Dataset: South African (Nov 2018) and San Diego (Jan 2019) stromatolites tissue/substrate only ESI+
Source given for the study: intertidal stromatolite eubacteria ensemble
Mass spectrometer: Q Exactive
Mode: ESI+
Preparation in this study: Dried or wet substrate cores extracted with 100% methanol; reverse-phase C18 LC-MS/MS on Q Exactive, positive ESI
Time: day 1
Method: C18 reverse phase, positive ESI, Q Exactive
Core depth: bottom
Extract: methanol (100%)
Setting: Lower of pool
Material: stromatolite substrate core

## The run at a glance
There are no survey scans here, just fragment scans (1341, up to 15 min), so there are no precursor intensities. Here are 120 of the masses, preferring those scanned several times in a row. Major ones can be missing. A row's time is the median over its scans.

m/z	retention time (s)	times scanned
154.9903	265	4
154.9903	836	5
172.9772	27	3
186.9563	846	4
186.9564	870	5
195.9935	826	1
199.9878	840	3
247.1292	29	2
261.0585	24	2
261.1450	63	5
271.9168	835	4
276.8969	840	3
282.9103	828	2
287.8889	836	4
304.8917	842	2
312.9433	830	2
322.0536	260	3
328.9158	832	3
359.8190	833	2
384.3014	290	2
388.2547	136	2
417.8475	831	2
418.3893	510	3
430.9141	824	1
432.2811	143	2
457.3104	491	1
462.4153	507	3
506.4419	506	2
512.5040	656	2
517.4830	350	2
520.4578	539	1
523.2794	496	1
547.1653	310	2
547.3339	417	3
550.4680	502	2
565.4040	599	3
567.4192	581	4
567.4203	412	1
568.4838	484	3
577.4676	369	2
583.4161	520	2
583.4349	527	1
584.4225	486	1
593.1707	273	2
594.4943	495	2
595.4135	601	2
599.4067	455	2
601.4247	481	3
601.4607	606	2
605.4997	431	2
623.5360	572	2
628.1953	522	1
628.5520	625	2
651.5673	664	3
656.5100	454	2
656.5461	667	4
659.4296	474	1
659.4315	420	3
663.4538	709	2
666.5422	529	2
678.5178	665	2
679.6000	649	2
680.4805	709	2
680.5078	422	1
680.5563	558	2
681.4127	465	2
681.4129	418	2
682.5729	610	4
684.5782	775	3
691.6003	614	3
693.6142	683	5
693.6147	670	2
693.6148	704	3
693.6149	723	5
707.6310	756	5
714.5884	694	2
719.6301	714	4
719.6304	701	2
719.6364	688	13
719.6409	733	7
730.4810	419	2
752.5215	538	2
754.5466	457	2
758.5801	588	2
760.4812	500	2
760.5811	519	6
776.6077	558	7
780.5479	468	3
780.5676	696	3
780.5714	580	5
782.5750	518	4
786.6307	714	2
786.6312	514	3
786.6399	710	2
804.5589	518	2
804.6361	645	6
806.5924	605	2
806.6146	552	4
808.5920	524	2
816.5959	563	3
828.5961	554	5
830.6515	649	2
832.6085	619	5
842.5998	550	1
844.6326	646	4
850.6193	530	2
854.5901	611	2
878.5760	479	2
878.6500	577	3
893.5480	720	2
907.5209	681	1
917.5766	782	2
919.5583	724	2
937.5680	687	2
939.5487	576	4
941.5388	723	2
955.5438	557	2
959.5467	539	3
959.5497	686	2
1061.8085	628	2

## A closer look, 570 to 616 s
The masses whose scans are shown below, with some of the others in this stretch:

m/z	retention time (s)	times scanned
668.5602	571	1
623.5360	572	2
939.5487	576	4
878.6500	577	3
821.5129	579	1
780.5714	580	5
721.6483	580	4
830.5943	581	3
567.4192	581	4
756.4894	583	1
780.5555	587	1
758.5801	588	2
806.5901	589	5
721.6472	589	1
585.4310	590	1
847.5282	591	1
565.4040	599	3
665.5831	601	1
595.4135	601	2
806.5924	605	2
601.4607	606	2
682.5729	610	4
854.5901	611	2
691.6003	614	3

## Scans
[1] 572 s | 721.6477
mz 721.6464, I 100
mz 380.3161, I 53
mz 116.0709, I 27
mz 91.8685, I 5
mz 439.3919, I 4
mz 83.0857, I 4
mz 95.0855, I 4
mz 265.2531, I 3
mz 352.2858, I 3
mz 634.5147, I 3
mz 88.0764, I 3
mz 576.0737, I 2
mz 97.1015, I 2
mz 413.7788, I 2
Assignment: By mass alone: 116.0709 C5H10NO2+, 95.0855 C7H11+, 83.0857 C6H11+. Candidate ion formulas, none certain: C44H85N2O5+, score 0.23. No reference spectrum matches.

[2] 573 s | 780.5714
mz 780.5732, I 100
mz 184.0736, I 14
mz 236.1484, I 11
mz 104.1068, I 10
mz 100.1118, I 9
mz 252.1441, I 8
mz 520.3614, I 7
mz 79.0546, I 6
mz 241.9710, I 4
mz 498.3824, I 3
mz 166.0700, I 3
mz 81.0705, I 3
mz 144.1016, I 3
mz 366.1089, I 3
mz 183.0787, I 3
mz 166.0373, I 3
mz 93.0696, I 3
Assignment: By mass alone: 104.1068 C5H14NO+, 100.1118 C6H14N+, 93.0696 C7H9+, 81.0705 C6H9+, 79.0546 C6H7+. Formula: undetermined. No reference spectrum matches.

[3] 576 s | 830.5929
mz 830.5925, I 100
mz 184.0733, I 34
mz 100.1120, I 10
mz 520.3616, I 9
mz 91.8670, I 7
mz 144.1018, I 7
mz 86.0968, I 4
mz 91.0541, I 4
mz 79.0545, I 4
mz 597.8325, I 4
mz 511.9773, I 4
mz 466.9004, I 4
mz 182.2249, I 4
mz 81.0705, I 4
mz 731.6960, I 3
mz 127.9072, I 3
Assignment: By mass alone: 100.1120 C6H14N+, 91.0541 C7H7+, 86.0968 C5H12N+, 81.0705 C6H9+, 79.0545 C6H7+. Formula: undetermined. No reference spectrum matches.

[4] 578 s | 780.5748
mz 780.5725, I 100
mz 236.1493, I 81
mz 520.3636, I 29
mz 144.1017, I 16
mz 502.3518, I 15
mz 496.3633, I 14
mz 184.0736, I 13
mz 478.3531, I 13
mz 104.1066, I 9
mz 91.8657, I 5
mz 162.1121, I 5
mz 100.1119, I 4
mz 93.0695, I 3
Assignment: Fragments are those of a DGTS or DGTA betaine lipid. Mass fits DGTS 38:8, C48H77NO7, as [M+H]+. Sum composition; the individual chains are not resolved.
Peaks: m/z 93.0695 C7H9+; m/z 100.1119 C6H14N+; m/z 144.1017 C7H14NO2+; m/z 162.1121 C7H16NO3+; m/z 236.1493 C10H22NO5+; m/z 478.3531 C28H48NO5+; m/z 496.3633 C28H50NO6+; m/z 502.3518 C30H48NO5+; m/z 520.3636 C30H50NO6+; m/z 780.5725 precursor

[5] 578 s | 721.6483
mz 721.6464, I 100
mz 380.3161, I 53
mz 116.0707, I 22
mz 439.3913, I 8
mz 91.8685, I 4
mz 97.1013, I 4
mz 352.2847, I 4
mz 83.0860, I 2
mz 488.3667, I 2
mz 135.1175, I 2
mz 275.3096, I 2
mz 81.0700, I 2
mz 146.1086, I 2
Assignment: By mass alone: 116.0707 C5H10NO2+, 97.1013 C7H13+. Candidate ion formulas, none certain: C44H85N2O5+, score 0.11. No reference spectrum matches.

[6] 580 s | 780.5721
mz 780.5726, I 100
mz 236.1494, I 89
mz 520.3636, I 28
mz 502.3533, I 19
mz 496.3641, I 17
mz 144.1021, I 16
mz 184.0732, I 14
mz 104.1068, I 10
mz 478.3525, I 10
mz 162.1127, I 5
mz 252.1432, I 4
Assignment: By mass alone: 162.1127 C7H16NO3+, 144.1021 C7H14NO2+, 104.1068 C5H14NO+. Formula: undetermined. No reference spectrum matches.

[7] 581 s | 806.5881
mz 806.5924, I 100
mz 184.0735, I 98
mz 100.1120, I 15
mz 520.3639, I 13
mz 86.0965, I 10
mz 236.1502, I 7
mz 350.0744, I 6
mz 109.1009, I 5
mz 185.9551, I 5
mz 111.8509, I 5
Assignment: Tentative composition C43H85NO10P+. A better scan would help confirm this.
Peaks: m/z 86.0965 C5H12N+; m/z 100.1120 C6H14N+; m/z 109.1009 C8H13+; m/z 184.0735 C5H15NO4P+; m/z 236.1502 C10H22NO5+; m/z 806.5924 precursor

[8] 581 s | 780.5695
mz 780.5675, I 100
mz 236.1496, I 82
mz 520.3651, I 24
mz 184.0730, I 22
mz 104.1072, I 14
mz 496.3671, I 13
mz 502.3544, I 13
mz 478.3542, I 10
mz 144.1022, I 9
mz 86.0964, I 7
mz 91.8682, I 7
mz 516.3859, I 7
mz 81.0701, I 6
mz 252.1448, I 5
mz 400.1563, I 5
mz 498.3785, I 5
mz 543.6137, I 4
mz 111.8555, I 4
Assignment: By mass alone: 144.1022 C7H14NO2+, 104.1072 C5H14NO+, 86.0964 C5H12N+, 81.0701 C6H9+. Formula: undetermined. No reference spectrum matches.

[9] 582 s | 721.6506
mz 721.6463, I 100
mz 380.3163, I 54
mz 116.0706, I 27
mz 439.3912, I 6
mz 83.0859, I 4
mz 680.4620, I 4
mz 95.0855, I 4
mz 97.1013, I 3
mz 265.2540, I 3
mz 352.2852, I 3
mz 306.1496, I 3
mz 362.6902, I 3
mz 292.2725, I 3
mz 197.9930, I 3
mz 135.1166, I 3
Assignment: By mass alone: 116.0706 C5H10NO2+, 97.1013 C7H13+, 95.0855 C7H11+, 83.0859 C6H11+. Formula: undetermined. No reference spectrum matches.

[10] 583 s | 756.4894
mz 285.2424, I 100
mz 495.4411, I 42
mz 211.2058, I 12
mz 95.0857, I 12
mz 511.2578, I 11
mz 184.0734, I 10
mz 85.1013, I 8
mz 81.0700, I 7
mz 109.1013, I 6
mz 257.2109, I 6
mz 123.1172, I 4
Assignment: Fragments are those of a sulfoquinovosyldiacylglycerol. Mass fits SQDG 14:0_14:0, C37H70O12S, as [M+NH4]+.
Peaks: m/z 81.0700 C6H9+; m/z 85.1013 C6H13+; m/z 95.0857 C7H11+; m/z 109.1013 C8H13+; m/z 123.1172 C9H15+; m/z 211.2058 C14H27O+; m/z 257.2109 C15H29O3+; m/z 285.2424 C17H33O3+; m/z 495.4411 C31H59O4+; m/z 511.2578 C23H43O10S+

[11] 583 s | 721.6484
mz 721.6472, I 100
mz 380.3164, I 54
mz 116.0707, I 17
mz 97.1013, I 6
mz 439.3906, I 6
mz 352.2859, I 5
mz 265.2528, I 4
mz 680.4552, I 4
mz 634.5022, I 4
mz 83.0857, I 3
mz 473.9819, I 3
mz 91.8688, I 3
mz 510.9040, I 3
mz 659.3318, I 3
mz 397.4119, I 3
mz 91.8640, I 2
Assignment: By mass alone: 116.0707 C5H10NO2+, 97.1013 C7H13+, 83.0857 C6H11+. Candidate ion formulas, none certain: C44H85N2O5+, score 0.09. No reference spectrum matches.

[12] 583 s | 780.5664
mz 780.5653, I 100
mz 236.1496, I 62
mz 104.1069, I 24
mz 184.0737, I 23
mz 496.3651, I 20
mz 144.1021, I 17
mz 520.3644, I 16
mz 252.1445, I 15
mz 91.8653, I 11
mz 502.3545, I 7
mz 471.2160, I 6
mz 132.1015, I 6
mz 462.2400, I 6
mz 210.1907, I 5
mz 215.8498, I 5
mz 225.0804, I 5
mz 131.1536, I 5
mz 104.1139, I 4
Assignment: By mass alone: 144.1021 C7H14NO2+, 131.1536 C7H19N2+, 104.1069 C5H14NO+. Formula: undetermined. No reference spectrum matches.

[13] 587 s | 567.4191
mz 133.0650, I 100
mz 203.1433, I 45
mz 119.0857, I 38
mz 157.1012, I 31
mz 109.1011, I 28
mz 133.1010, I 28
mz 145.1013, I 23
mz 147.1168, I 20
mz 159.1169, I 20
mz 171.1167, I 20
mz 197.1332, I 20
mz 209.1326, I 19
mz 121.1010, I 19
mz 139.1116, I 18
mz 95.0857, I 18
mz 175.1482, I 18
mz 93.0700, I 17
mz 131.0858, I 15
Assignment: Ion C40H55O2+, likely [M+H]+ of C40H54O2; structure open.
Peaks: m/z 93.0700 C7H9+; m/z 95.0857 C7H11+; m/z 109.1011 C8H13+; m/z 119.0857 C9H11+; m/z 121.1010 C9H13+; m/z 131.0858 C10H11+; m/z 133.0650 C9H9O+; m/z 133.1010 C10H13+; m/z 139.1116 C9H15O+; m/z 145.1013 C11H13+; m/z 147.1168 C11H15+; m/z 157.1012 C12H13+; m/z 159.1169 C12H15+; m/z 171.1167 C13H15+; m/z 175.1482 C13H19+; m/z 197.1332 C15H17+; m/z 203.1433 C14H19O+; m/z 209.1326 C16H17+
Possible structures for C40H54O2 [M+H]+ (probability): 3'-Hydroxyechinenone, CC(C=CC=C(C)C=CC1=C(C)CC(O)CC1(C)C)=CC=CC=C(C)C=CC=C(C)C=CC1=C(C)C(=O)CCC1(C)C (0.17); 4'-hydroxyechinenone, CC(C=CC=C(C)C=CC1=C(C)C(=O)CCC1(C)C)=CC=CC=C(C)C=CC=C(C)C=CC1=C(C)C(O)CCC1(C)C (0.10); CC(C=CC=C(C)C=CC1=C(C)C(=O)CCC1(C)C)=CC=CC=C(C)C=CC=C(C)C=CC1=C(C)CCC(O)C1(C)C (0.04); other (0.69)

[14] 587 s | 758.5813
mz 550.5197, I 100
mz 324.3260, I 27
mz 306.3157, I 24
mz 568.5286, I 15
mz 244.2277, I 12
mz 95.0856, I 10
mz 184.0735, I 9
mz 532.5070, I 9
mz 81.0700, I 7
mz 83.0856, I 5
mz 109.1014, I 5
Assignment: By mass alone: 109.1014 C8H13+, 95.0856 C7H11+, 83.0856 C6H11+, 81.0700 C6H9+. Candidate ion formulas, none certain: C42H80NO10+, score 0.24. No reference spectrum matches.

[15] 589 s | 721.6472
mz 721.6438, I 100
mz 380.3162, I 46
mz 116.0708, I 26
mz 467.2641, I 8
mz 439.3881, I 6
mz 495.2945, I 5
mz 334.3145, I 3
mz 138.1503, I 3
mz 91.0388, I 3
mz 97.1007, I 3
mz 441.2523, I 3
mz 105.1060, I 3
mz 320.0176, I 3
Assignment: By mass alone: 116.0708 C5H10NO2+, 97.1007 C7H13+, 91.0388 C3H7O3+. Candidate ion formulas, none certain: C44H85N2O5+, score 0.17. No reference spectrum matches.

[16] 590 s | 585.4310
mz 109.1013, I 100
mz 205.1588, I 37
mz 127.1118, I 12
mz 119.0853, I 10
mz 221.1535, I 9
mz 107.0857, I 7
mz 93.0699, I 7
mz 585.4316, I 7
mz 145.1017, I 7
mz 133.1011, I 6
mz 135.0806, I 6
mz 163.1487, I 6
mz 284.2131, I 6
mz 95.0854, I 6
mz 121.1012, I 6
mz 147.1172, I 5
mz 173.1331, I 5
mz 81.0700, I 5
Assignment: Composition C40H57O3+; not identified further.
Peaks: m/z 81.0700 C6H9+; m/z 93.0699 C7H9+; m/z 95.0854 C7H11+; m/z 107.0857 C8H11+; m/z 109.1013 C8H13+; m/z 119.0853 C9H11+; m/z 121.1012 C9H13+; m/z 127.1118 C8H15O+; m/z 133.1011 C10H13+; m/z 135.0806 C9H11O+; m/z 145.1017 C11H13+; m/z 147.1172 C11H15+; m/z 163.1487 C12H19+; m/z 173.1331 C13H17+; m/z 205.1588 C14H21O+; m/z 221.1535 C14H21O2+; m/z 585.4316 precursor

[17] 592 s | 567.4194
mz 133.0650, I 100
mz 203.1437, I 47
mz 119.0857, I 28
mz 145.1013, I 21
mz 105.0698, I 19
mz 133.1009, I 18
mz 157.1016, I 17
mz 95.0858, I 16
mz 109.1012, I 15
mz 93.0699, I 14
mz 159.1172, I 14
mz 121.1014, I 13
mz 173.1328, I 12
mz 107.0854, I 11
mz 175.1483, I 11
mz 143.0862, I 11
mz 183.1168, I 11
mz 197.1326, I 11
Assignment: Ion C40H55O2+, likely [M+H]+ of C40H54O2; structure open.
Peaks: m/z 93.0699 C7H9+; m/z 95.0858 C7H11+; m/z 105.0698 C8H9+; m/z 107.0854 C8H11+; m/z 109.1012 C8H13+; m/z 119.0857 C9H11+; m/z 121.1014 C9H13+; m/z 133.0650 C9H9O+; m/z 133.1009 C10H13+; m/z 143.0862 C11H11+; m/z 145.1013 C11H13+; m/z 157.1016 C12H13+; m/z 159.1172 C12H15+; m/z 173.1328 C13H17+; m/z 175.1483 C13H19+; m/z 183.1168 C14H15+; m/z 197.1326 C15H17+; m/z 203.1437 C14H19O+
Possible structures for C40H54O2 [M+H]+ (probability): 3'-Hydroxyechinenone, CC(C=CC=C(C)C=CC1=C(C)CC(O)CC1(C)C)=CC=CC=C(C)C=CC=C(C)C=CC1=C(C)C(=O)CCC1(C)C (0.17); 4'-hydroxyechinenone, CC(C=CC=C(C)C=CC1=C(C)C(=O)CCC1(C)C)=CC=CC=C(C)C=CC=C(C)C=CC1=C(C)C(O)CCC1(C)C (0.10); CC(C=CC=C(C)C=CC1=C(C)C(=O)CCC1(C)C)=CC=CC=C(C)C=CC=C(C)C=CC1=C(C)CCC(O)C1(C)C (0.04); other (0.69)

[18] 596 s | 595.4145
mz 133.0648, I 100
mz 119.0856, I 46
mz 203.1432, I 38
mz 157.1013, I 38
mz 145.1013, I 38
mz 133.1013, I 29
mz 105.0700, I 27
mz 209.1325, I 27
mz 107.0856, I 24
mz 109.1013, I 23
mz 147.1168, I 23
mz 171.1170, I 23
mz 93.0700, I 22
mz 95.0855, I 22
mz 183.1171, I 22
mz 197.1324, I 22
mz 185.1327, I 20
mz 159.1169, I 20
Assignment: Tentative composition C41H55O3+.
Peaks: m/z 93.0700 C7H9+; m/z 95.0855 C7H11+; m/z 105.0700 C8H9+; m/z 107.0856 C8H11+; m/z 109.1013 C8H13+; m/z 119.0856 C9H11+; m/z 133.0648 C9H9O+; m/z 133.1013 C10H13+; m/z 145.1013 C11H13+; m/z 147.1168 C11H15+; m/z 157.1013 C12H13+; m/z 159.1169 C12H15+; m/z 171.1170 C13H15+; m/z 183.1171 C14H15+; m/z 185.1327 C14H17+; m/z 197.1324 C15H17+; m/z 203.1432 C14H19O+; m/z 209.1325 C16H17+

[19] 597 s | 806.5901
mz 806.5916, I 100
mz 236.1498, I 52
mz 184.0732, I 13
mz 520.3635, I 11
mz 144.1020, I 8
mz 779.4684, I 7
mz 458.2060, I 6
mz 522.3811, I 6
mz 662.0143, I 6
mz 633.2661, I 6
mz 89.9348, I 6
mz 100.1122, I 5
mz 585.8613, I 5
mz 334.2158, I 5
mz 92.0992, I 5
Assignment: [M+H]+ of DGTS 40:9, C50H79NO7 (rule-based lipid annotation).
Peaks: m/z 100.1122 C6H14N+; m/z 144.1020 C7H14NO2+; m/z 236.1498 C10H22NO5+; m/z 334.2158 C23H28NO+; m/z 520.3635 C30H50NO6+; m/z 522.3811 C30H52NO6+; m/z 806.5916 precursor

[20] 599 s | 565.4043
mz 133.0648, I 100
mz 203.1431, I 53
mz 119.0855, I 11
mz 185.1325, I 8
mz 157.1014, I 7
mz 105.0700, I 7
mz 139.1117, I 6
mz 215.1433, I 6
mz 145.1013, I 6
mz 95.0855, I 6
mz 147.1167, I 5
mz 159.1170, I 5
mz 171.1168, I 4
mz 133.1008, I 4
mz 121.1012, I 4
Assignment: Canthaxanthin (Euglenanone), C40H52O2, [M+H]+, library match (level 2). SMILES CC(C=CC=C(C)C=CC1=C(C)C(=O)CCC1(C)C)=CC=CC=C(C)C=CC=C(C)C=CC1=C(C)C(=O)CCC1(C)C.
Peaks: m/z 95.0855 C7H11+; m/z 105.0700 C8H9+; m/z 119.0855 C9H11+; m/z 121.1012 C9H13+; m/z 133.0648 C9H9O+; m/z 133.1008 C10H13+; m/z 139.1117 C9H15O+; m/z 145.1013 C11H13+; m/z 147.1167 C11H15+; m/z 157.1014 C12H13+; m/z 159.1170 C12H15+; m/z 171.1168 C13H15+; m/z 185.1325 C14H17+; m/z 203.1431 C14H19O+; m/z 215.1433 C15H19O+

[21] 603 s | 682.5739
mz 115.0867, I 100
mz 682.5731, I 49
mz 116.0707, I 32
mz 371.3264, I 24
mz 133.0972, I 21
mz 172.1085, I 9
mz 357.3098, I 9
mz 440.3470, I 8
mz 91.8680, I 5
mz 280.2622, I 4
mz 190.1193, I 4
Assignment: Ion C39H76N3O6+, likely [M+H]+ of C39H75N3O6; structure open.
Peaks: m/z 115.0867 C5H11N2O+; m/z 116.0707 C5H10NO2+; m/z 133.0972 C5H13N2O2+; m/z 172.1085 C7H14N3O2+; m/z 190.1193 C7H16N3O3+; m/z 280.2622 C18H34NO+; m/z 357.3098 C20H41N2O3+; m/z 371.3264 C21H43N2O3+; m/z 440.3470 C24H46N3O4+; m/z 682.5731 precursor
Possible structures for C39H75N3O6 [M+H]+ (probability): CC(C)CCCCCCCCCCCC(=O)OC(CCCCCCCCCCCC(C)C)CC(=O)NCC(=O)NC(CCCN)C(=O)O (in silico) (0.21); other (0.79)

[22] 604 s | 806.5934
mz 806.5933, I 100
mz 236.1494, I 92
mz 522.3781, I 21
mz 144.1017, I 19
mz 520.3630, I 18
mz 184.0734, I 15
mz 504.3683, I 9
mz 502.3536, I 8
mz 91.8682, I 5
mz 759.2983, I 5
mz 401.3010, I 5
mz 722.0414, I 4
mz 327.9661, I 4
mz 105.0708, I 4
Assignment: DGTS or DGTA betaine lipid; DGTS 40:9; C50H79NO7; [M+H]+.
Peaks: m/z 105.0708 C8H9+; m/z 144.1017 C7H14NO2+; m/z 236.1494 C10H22NO5+; m/z 502.3536 C30H48NO5+; m/z 504.3683 C30H50NO5+; m/z 520.3630 C30H50NO6+; m/z 522.3781 C30H52NO6+; m/z 806.5933 precursor

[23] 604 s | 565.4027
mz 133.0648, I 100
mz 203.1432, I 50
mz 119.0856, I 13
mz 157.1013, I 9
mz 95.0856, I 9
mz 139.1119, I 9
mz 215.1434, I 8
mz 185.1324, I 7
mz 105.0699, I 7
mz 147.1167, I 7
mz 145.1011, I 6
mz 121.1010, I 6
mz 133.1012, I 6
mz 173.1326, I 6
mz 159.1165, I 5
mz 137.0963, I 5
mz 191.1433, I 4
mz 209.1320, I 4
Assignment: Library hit: Canthaxanthin (Euglenanone); C40H52O2; [M+H]+; CC(C=CC=C(C)C=CC1=C(C)C(=O)CCC1(C)C)=CC=CC=C(C)C=CC=C(C)C=CC1=C(C)C(=O)CCC1(C)C. No standard was run, so an isomer is possible.
Peaks: m/z 95.0856 C7H11+; m/z 105.0699 C8H9+; m/z 119.0856 C9H11+; m/z 121.1010 C9H13+; m/z 133.0648 C9H9O+; m/z 133.1012 C10H13+; m/z 137.0963 C9H13O+ (piece *C1=C(C)C(=O)CCC1(C)C); m/z 139.1119 C9H15O+ (piece *C1=C(C)C(=O)CCC1(C)C); m/z 145.1011 C11H13+; m/z 147.1167 C11H15+; m/z 157.1013 C12H13+; m/z 159.1165 C12H15+; m/z 173.1326 C13H17+; m/z 185.1324 C14H17+; m/z 191.1433 C13H19O+; m/z 203.1432 C14H19O+ (piece *C=C(C)C=CC1=C(C)C(=O)CCC1(C)C); m/z 209.1320 C16H17+; m/z 215.1434 C15H19O+

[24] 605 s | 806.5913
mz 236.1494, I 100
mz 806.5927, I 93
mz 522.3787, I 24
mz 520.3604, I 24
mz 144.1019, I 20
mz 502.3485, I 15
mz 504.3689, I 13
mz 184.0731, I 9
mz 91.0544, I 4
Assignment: DGTS 40:9, C50H79NO7, [M+H]+; DGTS or DGTA betaine lipid by its class-specific fragments.
Peaks: m/z 91.0544 C7H7+; m/z 144.1019 C7H14NO2+; m/z 236.1494 C10H22NO5+; m/z 504.3689 C30H50NO5+; m/z 522.3787 C30H52NO6+; m/z 806.5927 precursor

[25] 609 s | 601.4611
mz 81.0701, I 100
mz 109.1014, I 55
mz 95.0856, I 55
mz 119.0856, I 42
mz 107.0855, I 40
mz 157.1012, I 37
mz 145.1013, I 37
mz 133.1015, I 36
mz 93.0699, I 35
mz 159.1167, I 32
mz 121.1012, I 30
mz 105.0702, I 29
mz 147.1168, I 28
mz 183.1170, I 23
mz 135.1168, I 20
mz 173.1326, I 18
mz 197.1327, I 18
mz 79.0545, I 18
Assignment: Candidate ion formulas, none certain: C41H61O3+, score 0.68. The first would be C41H60O3 as [M+H]+. Assuming C41H61O3+: fragment formulas: 197.1327 C15H17+, 183.1170 C14H15+, 173.1326 C13H17+, 159.1167 C12H15+, 157.1012 C12H13+, 147.1168 C11H15+, 145.1013 C11H13+, 135.1168 C10H15+, 133.1015 C10H13+, 121.1012 C9H13+, 119.0856 C9H11+, 109.1014 C8H13+, 107.0855 C8H11+, 105.0702 C8H9+, 95.0856 C7H11+, 93.0699 C7H9+, 81.0701 C6H9+, 79.0545 C6H7+. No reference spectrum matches.

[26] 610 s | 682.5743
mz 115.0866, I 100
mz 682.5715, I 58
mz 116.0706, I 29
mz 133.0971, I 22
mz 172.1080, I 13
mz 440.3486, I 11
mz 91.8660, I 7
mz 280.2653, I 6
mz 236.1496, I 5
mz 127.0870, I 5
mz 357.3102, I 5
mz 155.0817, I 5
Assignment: Ion C39H76N3O6+, likely [M+H]+ of C39H75N3O6; structure open. Likely class: Carboxylic acids and derivatives.
Peaks: m/z 115.0866 C5H11N2O+; m/z 116.0706 C5H10NO2+; m/z 127.0870 C6H11N2O+; m/z 133.0971 C5H13N2O2+; m/z 155.0817 C7H11N2O2+; m/z 172.1080 C7H14N3O2+; m/z 236.1496 C10H22NO5+; m/z 357.3102 C20H41N2O3+; m/z 440.3486 C24H46N3O4+; m/z 682.5715 precursor
Possible structures for C39H75N3O6 [M+H]+ (probability): CC(C)CCCCCCCCCCCC(=O)OC(CCCCCCCCCCCC(C)C)CC(=O)NCC(=O)NC(CCCN)C(=O)O (in silico) (0.21); other (0.79)

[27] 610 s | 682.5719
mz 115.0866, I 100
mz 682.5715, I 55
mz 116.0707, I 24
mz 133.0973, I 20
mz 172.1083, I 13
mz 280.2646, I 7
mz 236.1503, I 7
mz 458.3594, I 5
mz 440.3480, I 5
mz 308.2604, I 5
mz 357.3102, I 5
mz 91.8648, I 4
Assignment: Ion C39H76N3O6+, likely [M+H]+ of C39H75N3O6; structure open.
Peaks: m/z 115.0866 C5H11N2O+; m/z 116.0707 C5H10NO2+; m/z 133.0973 C5H13N2O2+; m/z 172.1083 C7H14N3O2+; m/z 236.1503 C10H22NO5+; m/z 280.2646 C18H34NO+; m/z 357.3102 C20H41N2O3+; m/z 440.3480 C24H46N3O4+; m/z 458.3594 C24H48N3O5+; m/z 682.5715 precursor
Possible structures for C39H75N3O6 [M+H]+ (probability): CC(C)CCCCCCCCCCCC(=O)OC(CCCCCCCCCCCC(C)C)CC(=O)NCC(=O)NC(CCCN)C(=O)O (in silico) (0.21); other (0.79)

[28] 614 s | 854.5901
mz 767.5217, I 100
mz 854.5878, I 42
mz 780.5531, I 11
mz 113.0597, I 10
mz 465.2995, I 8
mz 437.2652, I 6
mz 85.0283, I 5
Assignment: Tentative composition C52H81NNaO7+.
Peaks: m/z 85.0283 C4H5O2+; m/z 113.0597 C6H9O2+; m/z 437.2652 C26H38NaO4+; m/z 854.5878 precursor

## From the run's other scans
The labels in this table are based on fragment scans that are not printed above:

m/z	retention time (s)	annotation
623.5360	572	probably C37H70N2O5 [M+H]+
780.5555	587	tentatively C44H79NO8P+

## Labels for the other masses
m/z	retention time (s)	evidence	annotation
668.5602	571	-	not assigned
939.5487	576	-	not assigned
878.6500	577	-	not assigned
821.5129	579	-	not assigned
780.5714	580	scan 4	DGTS 38:8, C48H77NO7 [M+H]+
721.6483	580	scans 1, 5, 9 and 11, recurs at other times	not assigned (perhaps background, or a peak's tail)
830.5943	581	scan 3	not assigned
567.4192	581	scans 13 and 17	probably C40H54O2 [M+H]+
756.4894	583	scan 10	SQDG 14:0_14:0, C37H70O12S [M+NH4]+
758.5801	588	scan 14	not assigned
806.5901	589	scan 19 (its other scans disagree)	DGTS 40:9, C50H79NO7 [M+H]+
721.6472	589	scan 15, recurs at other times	not assigned (perhaps background, or a peak's tail)
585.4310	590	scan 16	C40H57O3+
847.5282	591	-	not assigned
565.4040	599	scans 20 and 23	putatively Canthaxanthin (Euglenanone), C40H52O2 [M+H]+
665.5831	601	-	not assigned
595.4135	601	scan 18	tentatively C41H55O3+
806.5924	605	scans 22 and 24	DGTS 40:9, C50H79NO7 [M+H]+
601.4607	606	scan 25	not assigned
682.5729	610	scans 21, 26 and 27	probably C39H75N3O6 [M+H]+
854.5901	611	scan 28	tentatively C52H81NNaO7+
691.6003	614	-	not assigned